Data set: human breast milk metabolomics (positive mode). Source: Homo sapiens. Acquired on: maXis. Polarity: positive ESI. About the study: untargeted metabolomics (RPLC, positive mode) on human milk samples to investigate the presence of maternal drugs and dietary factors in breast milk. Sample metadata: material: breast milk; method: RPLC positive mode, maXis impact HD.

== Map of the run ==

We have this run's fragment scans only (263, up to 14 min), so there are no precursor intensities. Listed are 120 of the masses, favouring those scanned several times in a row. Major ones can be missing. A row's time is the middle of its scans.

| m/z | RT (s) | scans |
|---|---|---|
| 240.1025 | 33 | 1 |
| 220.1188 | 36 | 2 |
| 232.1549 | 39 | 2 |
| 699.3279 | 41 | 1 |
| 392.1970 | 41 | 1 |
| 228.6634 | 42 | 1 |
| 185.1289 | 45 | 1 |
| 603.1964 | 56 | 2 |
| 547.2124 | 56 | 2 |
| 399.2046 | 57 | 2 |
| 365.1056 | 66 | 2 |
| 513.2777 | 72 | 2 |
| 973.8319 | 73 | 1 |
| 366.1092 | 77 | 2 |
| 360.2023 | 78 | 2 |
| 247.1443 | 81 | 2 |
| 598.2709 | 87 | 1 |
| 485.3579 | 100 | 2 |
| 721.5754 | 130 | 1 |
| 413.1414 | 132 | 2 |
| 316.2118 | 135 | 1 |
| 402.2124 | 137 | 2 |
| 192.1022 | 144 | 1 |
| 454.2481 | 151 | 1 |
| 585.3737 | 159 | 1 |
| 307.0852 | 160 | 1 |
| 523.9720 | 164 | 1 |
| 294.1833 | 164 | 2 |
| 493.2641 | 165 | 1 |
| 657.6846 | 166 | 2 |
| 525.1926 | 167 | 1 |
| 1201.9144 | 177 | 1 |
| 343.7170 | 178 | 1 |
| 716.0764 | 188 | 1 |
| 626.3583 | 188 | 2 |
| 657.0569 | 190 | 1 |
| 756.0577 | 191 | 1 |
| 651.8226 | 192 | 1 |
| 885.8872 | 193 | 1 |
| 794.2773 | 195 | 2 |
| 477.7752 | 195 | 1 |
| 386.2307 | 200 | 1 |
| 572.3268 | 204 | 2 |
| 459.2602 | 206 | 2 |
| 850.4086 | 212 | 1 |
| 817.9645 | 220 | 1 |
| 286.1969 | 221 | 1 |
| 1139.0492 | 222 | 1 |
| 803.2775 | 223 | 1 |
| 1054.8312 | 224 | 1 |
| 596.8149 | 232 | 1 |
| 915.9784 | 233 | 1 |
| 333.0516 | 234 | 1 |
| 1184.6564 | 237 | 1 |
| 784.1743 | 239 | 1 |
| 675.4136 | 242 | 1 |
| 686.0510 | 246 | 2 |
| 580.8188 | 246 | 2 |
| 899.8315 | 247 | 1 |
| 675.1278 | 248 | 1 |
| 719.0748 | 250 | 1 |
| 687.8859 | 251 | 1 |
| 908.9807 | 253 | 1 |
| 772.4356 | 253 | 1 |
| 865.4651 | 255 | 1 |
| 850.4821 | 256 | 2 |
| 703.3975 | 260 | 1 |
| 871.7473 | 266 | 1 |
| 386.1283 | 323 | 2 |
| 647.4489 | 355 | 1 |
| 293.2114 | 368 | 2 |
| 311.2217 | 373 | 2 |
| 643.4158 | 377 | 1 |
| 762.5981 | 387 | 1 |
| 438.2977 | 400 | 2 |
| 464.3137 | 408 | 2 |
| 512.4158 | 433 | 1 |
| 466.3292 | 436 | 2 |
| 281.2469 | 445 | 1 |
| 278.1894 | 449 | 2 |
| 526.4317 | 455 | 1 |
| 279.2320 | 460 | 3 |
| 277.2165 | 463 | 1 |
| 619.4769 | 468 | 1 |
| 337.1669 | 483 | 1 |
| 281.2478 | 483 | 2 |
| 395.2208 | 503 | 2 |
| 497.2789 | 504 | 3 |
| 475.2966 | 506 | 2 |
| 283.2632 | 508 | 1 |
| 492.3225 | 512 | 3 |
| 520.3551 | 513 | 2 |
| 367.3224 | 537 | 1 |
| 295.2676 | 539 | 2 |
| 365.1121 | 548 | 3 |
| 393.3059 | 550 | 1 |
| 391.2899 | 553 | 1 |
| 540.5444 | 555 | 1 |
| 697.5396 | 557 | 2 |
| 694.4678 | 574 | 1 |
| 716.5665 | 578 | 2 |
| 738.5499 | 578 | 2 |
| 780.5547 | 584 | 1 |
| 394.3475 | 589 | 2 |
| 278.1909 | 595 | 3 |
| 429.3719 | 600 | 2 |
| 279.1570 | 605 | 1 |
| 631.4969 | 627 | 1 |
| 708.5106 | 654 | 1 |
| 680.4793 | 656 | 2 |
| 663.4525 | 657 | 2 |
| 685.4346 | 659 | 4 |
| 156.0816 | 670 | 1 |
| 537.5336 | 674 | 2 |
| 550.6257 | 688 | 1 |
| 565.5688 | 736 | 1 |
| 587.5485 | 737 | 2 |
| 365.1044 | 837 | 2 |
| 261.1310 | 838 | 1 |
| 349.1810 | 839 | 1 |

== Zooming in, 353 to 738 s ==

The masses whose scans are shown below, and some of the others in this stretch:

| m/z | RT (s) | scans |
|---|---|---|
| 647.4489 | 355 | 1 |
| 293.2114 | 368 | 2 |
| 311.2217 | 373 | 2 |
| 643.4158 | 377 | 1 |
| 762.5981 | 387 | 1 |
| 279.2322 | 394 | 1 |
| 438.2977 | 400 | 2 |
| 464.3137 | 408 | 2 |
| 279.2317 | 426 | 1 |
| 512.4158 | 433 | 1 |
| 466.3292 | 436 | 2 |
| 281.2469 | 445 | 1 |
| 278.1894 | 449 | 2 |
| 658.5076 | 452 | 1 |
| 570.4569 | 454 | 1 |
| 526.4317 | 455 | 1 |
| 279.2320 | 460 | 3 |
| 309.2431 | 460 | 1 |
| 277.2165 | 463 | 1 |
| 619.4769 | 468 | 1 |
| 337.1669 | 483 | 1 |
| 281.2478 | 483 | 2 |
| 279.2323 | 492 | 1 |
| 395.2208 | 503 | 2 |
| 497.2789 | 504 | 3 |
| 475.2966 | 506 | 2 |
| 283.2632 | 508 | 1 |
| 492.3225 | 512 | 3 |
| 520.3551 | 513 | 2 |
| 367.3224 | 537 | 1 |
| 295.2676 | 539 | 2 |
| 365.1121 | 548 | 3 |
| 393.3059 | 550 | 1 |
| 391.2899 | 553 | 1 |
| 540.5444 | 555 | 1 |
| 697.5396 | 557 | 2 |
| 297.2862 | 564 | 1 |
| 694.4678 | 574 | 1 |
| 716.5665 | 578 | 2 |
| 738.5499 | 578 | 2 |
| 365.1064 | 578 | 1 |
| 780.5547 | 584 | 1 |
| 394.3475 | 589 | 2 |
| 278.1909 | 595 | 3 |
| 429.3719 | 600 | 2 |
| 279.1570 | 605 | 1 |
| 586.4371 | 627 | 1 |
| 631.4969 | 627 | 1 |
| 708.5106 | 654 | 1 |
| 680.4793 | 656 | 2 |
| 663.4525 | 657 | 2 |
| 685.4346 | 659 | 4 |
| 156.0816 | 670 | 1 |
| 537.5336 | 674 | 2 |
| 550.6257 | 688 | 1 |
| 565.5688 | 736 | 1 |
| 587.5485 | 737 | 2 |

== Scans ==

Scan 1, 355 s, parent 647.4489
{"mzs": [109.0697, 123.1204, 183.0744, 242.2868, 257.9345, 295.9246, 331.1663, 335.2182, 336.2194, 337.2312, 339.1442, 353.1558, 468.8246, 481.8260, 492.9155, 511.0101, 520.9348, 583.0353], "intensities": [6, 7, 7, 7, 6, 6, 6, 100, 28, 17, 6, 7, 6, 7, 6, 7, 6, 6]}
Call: Tentative composition C36H64NaO8+. A better scan would help confirm this. (p = 0.79).
Fragment ions:
m/z 335.2182 C18H32NaO4+

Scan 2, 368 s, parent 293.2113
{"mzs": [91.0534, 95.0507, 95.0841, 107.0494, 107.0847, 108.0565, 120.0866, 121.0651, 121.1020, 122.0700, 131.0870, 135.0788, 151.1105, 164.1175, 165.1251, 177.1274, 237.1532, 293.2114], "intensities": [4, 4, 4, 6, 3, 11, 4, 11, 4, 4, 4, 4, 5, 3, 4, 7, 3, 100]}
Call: Tentative composition C18H29O3+. (p = 0.69).
Fragment ions:
m/z 293.2114 C18H29O3+ (precursor)
m/z 177.1274 C12H17O+
m/z 151.1105 C10H15O+
m/z 131.0870 C10H11+
m/z 121.1020 C9H13+
m/z 121.0651 C8H9O+
m/z 107.0847 C8H11+
m/z 107.0494 C7H7O+
m/z 95.0841 C7H11+
m/z 95.0507 C6H7O+
m/z 91.0534 C7H7+

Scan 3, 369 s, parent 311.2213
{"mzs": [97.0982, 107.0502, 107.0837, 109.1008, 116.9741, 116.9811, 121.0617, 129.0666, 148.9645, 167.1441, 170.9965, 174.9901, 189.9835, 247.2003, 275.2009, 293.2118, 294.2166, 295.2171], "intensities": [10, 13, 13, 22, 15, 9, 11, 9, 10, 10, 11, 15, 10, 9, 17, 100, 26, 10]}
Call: Tentative composition C18H31O4+. (p = 0.80).
Fragment ions:
m/z 293.2118 C18H29O3+
m/z 275.2009 C18H27O2+
m/z 167.1441 C11H19O+
m/z 109.1008 C8H13+
m/z 107.0502 C7H7O+

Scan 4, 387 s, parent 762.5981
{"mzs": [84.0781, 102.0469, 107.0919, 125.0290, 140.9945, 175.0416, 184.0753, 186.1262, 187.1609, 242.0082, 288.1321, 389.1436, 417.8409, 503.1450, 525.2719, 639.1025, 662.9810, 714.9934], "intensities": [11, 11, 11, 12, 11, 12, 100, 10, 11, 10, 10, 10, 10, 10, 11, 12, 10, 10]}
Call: PC 34:0, C42H84NO8P, [M+H]+; phosphatidylcholine by its class-specific fragments.
Fragment ions:
m/z 140.9945 C2H6O5P+

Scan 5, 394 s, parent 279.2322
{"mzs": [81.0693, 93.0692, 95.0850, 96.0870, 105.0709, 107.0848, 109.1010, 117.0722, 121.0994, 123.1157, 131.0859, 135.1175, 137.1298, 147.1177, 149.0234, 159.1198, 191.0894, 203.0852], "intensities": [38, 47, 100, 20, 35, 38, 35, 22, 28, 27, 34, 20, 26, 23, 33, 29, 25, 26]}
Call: Composition C18H31O2+; not identified further. Some main peaks are unassigned, so the spectrum may be mixed.

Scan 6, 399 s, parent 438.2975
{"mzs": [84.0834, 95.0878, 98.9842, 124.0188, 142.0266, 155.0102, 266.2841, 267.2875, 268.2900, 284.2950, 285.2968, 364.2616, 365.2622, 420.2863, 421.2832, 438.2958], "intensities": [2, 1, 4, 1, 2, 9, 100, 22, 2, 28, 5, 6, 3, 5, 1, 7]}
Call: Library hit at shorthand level: LPE O-16:1 | C21H44NO6P | [M+H]+. Double-bond position and branching are not determined.
Fragment ions:
m/z 438.2958 C21H45NO6P+ (precursor)
m/z 420.2863 C21H43NO5P+
m/z 364.2616 C18H39NO4P+
m/z 284.2950 C18H38NO+
m/z 266.2841 C18H36N+
m/z 155.0102 C3H8O5P+
m/z 142.0266 C2H9NO4P+
m/z 98.9842 H4O4P+

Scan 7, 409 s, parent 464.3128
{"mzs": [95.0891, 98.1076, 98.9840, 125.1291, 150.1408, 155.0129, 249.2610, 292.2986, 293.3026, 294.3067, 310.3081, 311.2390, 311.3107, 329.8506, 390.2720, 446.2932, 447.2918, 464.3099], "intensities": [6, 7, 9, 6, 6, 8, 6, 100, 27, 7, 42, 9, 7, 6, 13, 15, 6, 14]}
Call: Tentatively the lipid LPE O-18:2 (C23H46NO6P, [M+H]+). (p = 0.59).
Fragment ions:
m/z 464.3099 C23H47NO6P+ (precursor)
m/z 447.2918 C23H44O6P+
m/z 311.2390 C22H31O+
m/z 310.3081 C20H40NO+
m/z 292.2986 C20H38N+
m/z 98.9840 H4O4P+

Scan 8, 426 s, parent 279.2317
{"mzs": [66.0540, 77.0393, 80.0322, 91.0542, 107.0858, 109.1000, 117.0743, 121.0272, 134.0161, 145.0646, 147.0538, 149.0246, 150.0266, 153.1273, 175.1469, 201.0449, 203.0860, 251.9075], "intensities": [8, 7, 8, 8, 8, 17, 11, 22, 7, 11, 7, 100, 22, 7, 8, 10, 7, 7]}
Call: Tentative composition C18H31O2+. A better scan would help confirm this. Some main peaks are unassigned, so the spectrum may be mixed.

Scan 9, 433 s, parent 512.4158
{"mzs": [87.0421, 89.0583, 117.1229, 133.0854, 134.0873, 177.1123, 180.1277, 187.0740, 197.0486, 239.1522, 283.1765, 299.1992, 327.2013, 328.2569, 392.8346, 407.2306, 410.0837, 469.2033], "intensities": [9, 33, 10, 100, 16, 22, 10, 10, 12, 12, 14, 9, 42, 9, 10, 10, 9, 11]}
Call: C26H58NO8+; most likely C26H54O8 as [M+NH4]+. No structure assigned. (p = 0.74).
Fragment ions:
m/z 327.2013 C14H31O8+
m/z 283.1765 C12H27O7+
m/z 177.1123 C8H17O4+
m/z 133.0854 C6H13O3+
m/z 89.0583 C4H9O2+
Structure candidates for C26H54O8 [M+NH4]+, most likely first:
0.44 Dodecylheptaglycol, CCCCCCCCCCCCOCCOCCOCCOCCOCCOCCOCCO
0.04 CCCCCCCC(CCCC)OCCOCCOCCOCCOCCOCCOCCO
0.52 other

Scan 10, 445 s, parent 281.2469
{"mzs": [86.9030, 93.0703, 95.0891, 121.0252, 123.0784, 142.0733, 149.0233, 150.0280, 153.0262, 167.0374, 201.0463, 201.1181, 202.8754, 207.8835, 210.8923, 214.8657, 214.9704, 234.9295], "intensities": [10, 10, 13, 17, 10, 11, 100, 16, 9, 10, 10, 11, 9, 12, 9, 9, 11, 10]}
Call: Tentative composition C18H33O2+. A better scan would help confirm this. Some main peaks are unassigned, so the spectrum may be mixed.

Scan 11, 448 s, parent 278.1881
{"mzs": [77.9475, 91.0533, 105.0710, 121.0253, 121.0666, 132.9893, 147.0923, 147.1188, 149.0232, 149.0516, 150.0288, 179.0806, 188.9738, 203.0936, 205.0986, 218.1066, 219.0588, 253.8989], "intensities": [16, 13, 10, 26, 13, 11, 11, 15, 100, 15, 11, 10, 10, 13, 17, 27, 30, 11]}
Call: Tentative composition C20H24N+. A better scan would help confirm this. Some main peaks are unassigned, so the spectrum may be mixed.

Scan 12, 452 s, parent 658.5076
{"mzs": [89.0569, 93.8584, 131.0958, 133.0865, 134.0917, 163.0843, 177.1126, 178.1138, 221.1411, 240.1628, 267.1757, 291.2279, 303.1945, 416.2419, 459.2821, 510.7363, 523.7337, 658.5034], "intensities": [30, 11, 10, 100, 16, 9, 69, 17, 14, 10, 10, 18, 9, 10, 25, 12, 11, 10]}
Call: Tentative composition C40H68NO6+. (p = 0.54).
Fragment ions:
m/z 658.5034 C40H68NO6+ (precursor)
m/z 416.2419 C24H34NO5+
m/z 303.1945 C19H27O3+
m/z 267.1757 C19H23O+

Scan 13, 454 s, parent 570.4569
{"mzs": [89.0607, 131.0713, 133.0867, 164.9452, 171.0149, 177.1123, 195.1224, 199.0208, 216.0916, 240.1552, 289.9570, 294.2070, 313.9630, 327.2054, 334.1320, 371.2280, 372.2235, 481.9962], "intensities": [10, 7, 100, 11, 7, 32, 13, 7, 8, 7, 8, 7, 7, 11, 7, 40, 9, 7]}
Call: C29H64NO9+; most likely C29H60O9 as [M+NH4]+. No structure assigned. A better scan would help confirm this. (p = 0.86).
Fragment ions:
m/z 372.2235 C15H34NO9+
m/z 371.2280 C16H35O9+
m/z 327.2054 C14H31O8+
m/z 294.2070 C17H28NO3+
m/z 195.1224 C8H19O5+
m/z 177.1123 C8H17O4+
m/z 133.0867 C6H13O3+
m/z 131.0713 C6H11O3+
m/z 89.0607 C4H9O2+
Structure candidates for C29H60O9 [M+NH4]+, most likely first:
0.22 CCCCCCCCCCCC(C)OCCOCCOCCOCCOCCOCCOCCOCCO
0.15 CCCCCCCCCCCCCOCCOCCOCCOCCOCCOCCOCCOCCO
0.63 other

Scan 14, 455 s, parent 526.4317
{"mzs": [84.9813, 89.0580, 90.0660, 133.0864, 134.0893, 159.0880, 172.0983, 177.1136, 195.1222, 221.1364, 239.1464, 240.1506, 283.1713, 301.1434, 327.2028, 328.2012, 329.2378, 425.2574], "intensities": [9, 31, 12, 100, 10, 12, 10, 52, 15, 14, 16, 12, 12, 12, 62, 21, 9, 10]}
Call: C27H60NO8+; most likely C27H56O8 as [M+NH4]+. No structure assigned. A better scan would help confirm this. (p = 0.92).
Fragment ions:
m/z 327.2028 C14H31O8+
m/z 195.1222 C8H19O5+
m/z 172.0983 C8H14NO3+
Structure candidates for C27H56O8 [M+NH4]+, most likely first:
0.15 CCCCCCCCCCCCCOCCOCCOCCOCCOCCOCCOCCO
0.08 CCCCCCCCCCCC(C)OCCOCCOCCOCCOCCOCCOCCO (in silico)
0.77 other

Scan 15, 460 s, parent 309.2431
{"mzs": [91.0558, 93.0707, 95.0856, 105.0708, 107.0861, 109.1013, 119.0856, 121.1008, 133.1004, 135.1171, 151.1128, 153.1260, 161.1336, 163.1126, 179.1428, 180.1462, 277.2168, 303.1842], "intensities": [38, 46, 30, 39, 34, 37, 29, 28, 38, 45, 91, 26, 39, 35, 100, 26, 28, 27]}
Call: Composition C19H33O3+; not identified further. A better scan would help confirm this. (p = 0.94).
Fragment ions:
m/z 277.2168 C18H29O2+
m/z 179.1428 C12H19O+
m/z 163.1126 C11H15O+
m/z 161.1336 C12H17+
m/z 151.1128 C10H15O+
m/z 135.1171 C10H15+
m/z 133.1004 C10H13+
m/z 121.1008 C9H13+
m/z 119.0856 C9H11+
m/z 109.1013 C8H13+
m/z 107.0861 C8H11+
m/z 105.0708 C8H9+
m/z 95.0856 C7H11+
m/z 93.0707 C7H9+
m/z 91.0558 C7H7+

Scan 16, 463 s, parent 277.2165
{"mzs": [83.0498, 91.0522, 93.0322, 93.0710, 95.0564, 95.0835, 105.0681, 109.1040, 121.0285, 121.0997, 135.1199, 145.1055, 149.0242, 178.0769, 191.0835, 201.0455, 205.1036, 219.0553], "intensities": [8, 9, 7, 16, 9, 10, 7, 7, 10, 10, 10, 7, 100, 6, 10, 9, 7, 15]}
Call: Tentative composition C18H29O2+. A better scan would help confirm this. Some main peaks are unassigned, so the spectrum may be mixed.

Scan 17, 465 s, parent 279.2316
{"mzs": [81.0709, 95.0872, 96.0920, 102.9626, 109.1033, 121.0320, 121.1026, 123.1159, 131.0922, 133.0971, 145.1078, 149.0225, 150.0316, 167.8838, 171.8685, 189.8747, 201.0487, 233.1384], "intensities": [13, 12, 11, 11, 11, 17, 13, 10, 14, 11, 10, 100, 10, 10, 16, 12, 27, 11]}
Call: Composition C18H31O2+; not identified further. A better scan would help confirm this. Some main peaks are unassigned, so the spectrum may be mixed.

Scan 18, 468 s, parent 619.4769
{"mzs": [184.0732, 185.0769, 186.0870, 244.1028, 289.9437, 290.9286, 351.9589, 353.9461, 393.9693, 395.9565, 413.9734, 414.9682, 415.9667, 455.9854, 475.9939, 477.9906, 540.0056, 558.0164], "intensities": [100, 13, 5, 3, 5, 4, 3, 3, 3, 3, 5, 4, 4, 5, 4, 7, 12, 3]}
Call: C33H68N2O6P+; most likely C33H67N2O6P as [M+H]+. No structure assigned. A better scan would help confirm this. (p = 0.84).
Fragment ions:
m/z 184.0732 C5H15NO4P+

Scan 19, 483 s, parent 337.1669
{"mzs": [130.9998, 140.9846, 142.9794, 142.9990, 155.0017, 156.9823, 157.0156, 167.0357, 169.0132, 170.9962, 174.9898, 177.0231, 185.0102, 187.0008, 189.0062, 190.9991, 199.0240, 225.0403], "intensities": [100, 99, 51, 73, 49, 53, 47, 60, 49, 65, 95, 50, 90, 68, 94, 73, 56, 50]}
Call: Reads as metal adduct ion. (p = 0.71)

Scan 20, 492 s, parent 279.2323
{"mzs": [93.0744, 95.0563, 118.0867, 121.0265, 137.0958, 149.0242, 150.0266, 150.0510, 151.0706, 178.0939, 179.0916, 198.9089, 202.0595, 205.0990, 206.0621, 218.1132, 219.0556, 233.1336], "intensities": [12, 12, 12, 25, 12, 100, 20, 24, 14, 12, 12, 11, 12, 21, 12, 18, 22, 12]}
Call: Tentative composition C18H31O2+. A better scan would help confirm this. Some main peaks are unassigned, so the spectrum may be mixed.

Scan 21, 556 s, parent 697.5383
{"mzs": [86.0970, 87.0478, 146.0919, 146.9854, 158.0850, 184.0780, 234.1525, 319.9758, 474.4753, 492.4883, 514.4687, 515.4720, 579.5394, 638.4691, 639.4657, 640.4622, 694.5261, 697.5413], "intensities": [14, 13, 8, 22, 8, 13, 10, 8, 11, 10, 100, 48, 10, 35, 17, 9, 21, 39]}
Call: Losses from the precursor: C3H9N to 638.4691. Small ions: 86.0970 C5H12N+.

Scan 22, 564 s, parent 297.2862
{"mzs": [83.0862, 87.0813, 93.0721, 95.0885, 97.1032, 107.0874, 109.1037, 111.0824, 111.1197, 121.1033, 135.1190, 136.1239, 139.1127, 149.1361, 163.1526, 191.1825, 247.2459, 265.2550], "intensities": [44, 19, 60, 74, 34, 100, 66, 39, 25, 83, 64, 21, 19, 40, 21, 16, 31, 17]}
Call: Small ions: 83.0862 C6H11+.

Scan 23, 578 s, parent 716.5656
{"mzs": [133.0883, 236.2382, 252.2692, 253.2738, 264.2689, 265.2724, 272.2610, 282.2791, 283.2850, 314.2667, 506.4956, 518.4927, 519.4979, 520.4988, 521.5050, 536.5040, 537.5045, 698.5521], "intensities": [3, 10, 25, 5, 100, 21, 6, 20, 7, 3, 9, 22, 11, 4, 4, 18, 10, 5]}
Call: C40H77NO9, [M+H]+: HexCer 34:1;O3 or an isomer (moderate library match).
Fragment ions:
m/z 536.5040 C34H66NO3+
m/z 518.4927 C34H64NO2+
m/z 506.4956 C33H64NO2+
m/z 282.2791 C18H36NO+
m/z 272.2610 C16H34NO2+
m/z 264.2689 C18H34N+
m/z 252.2692 C17H34N+

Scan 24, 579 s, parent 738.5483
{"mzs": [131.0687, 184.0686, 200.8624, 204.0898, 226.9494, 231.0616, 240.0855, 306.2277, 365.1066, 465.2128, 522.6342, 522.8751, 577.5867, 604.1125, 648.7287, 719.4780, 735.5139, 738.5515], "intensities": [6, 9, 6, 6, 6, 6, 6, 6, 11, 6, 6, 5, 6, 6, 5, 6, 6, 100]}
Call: Comes out with scan 23, and the two masses fit one molecule, C40H77NO9, as [M+H]+ there and [M+Na]+ here. So this ion is probably C40H77NNaO9+.

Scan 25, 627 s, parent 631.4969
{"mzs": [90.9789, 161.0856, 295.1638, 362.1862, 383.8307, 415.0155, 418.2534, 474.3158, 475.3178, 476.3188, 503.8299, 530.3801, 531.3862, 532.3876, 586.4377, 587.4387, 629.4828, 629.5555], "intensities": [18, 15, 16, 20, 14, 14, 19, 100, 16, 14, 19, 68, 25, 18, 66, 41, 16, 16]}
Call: Losses from the precursor: C2H7N to 586.4377.

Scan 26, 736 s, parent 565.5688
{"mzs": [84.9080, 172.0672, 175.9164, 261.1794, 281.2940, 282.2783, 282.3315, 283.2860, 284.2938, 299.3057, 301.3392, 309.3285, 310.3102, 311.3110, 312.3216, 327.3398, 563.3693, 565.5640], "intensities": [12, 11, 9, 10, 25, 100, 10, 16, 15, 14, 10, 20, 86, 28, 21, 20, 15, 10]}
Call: Tentative composition C36H73N2O2+. (p = 0.59).
Fragment ions:
m/z 565.5640 C36H73N2O2+ (precursor)
m/z 327.3398 C20H43N2O+
m/z 310.3102 C20H40NO+
m/z 309.3285 C20H41N2+
m/z 299.3057 C18H39N2O+
m/z 284.2938 C18H38NO+
m/z 282.2783 C18H36NO+
m/z 281.2940 C18H37N2+
Structure candidates for C36H72N2O2 [M+H]+, most likely first:
0.39 N-[2-(hexadecanoylamino)ethyl]octadecanamide, CCCCCCCCCCCCCCCCCC(=O)NCCNC(=O)CCCCCCCCCCCCCCC
0.03 N-[4-(hexadecanoylamino)butyl]hexadecanamide, CCCCCCCCCCCCCCCC(=O)NCCCCNC(=O)CCCCCCCCCCCCCCC
0.58 other

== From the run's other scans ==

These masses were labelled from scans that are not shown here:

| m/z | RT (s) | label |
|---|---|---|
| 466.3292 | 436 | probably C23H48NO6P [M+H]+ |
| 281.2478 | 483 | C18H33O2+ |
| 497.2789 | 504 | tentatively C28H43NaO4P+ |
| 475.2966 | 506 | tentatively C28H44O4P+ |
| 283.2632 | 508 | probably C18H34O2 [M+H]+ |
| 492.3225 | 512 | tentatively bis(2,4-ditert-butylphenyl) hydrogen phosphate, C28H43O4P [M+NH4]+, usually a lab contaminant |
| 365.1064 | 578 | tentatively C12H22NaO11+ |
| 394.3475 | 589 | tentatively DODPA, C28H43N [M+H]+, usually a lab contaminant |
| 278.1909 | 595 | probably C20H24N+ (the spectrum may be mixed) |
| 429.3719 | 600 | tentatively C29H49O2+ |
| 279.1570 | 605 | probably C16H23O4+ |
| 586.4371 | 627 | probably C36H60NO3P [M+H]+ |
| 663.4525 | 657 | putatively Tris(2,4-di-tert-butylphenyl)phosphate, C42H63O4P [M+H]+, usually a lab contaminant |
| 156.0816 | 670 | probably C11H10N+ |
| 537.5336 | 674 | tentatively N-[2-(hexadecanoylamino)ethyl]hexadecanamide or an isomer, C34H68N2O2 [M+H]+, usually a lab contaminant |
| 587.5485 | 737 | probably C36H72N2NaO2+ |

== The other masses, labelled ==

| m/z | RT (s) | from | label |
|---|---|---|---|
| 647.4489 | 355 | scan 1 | tentatively C36H64NaO8+ |
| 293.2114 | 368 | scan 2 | tentatively C18H29O3+ |
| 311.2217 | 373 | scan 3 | tentatively C18H31O4+ |
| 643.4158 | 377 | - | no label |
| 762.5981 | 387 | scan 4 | PC 34:0, C42H84NO8P [M+H]+ |
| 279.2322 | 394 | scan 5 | probably C18H31O2+ (the spectrum may be mixed) |
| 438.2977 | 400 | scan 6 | putatively LPE O-16:1, C21H44NO6P [M+H]+ |
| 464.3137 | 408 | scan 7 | tentatively LPE O-18:2, C23H46NO6P [M+H]+ |
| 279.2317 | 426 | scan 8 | tentatively C18H31O2+ (the spectrum may be mixed) |
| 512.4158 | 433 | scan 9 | probably C26H54O8 [M+NH4]+ |
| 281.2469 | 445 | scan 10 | tentatively C18H33O2+ (the spectrum may be mixed) |
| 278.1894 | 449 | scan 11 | tentatively C20H24N+ (the spectrum may be mixed) |
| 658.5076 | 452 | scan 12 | tentatively C40H68NO6+ |
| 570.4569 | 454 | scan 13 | probably C29H60O9 [M+NH4]+ |
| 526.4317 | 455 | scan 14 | probably C27H56O8 [M+NH4]+ |
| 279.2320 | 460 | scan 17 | probably C18H31O2+ (the spectrum may be mixed) |
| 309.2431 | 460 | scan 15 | probably C19H33O3+ |
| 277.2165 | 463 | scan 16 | tentatively C18H29O2+ (the spectrum may be mixed) |
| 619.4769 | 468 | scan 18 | probably C33H67N2O6P [M+H]+ |
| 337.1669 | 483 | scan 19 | probably a metal adduct ion |
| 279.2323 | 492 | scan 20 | tentatively C18H31O2+ (the spectrum may be mixed) |
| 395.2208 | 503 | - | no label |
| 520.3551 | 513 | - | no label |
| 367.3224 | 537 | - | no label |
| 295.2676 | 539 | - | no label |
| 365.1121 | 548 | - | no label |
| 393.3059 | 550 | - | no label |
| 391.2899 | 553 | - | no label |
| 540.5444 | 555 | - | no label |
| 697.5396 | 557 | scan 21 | no label |
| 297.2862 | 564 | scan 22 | no label |
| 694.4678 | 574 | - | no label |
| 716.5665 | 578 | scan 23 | tentatively HexCer 34:1;O3 or an isomer, C40H77NO9 [M+H]+ |
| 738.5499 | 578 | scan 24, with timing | probably [M+Na]+ of the molecule that gives 716.5665 (tentatively HexCer 34:1;O3 or an isomer) |
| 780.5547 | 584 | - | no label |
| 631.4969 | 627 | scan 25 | no label |
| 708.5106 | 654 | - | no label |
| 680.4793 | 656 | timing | probably [M+NH4]+ of the molecule that gives 663.4525 (putatively Tris(2,4-di-tert-butylphenyl)phosphate), usually a lab contaminant |
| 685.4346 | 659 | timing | probably [M+Na]+ of the molecule that gives 663.4525 (putatively Tris(2,4-di-tert-butylphenyl)phosphate), usually a lab contaminant |
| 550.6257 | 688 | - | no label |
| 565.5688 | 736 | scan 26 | tentatively C36H73N2O2+ |

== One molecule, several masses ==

- At 578 s, 2 masses probably come from one molecule, tentatively HexCer 34:1;O3 or an isomer (C40H77NO9): 716.5665 [M+H]+ and 738.5499 [M+Na]+.
- At 657 s, 3 masses probably come from one molecule, putatively Tris(2,4-di-tert-butylphenyl)phosphate (C42H63O4P), usually a lab contaminant: 663.4525 [M+H]+, 685.4346 [M+Na]+ and 680.4793 [M+NH4]+.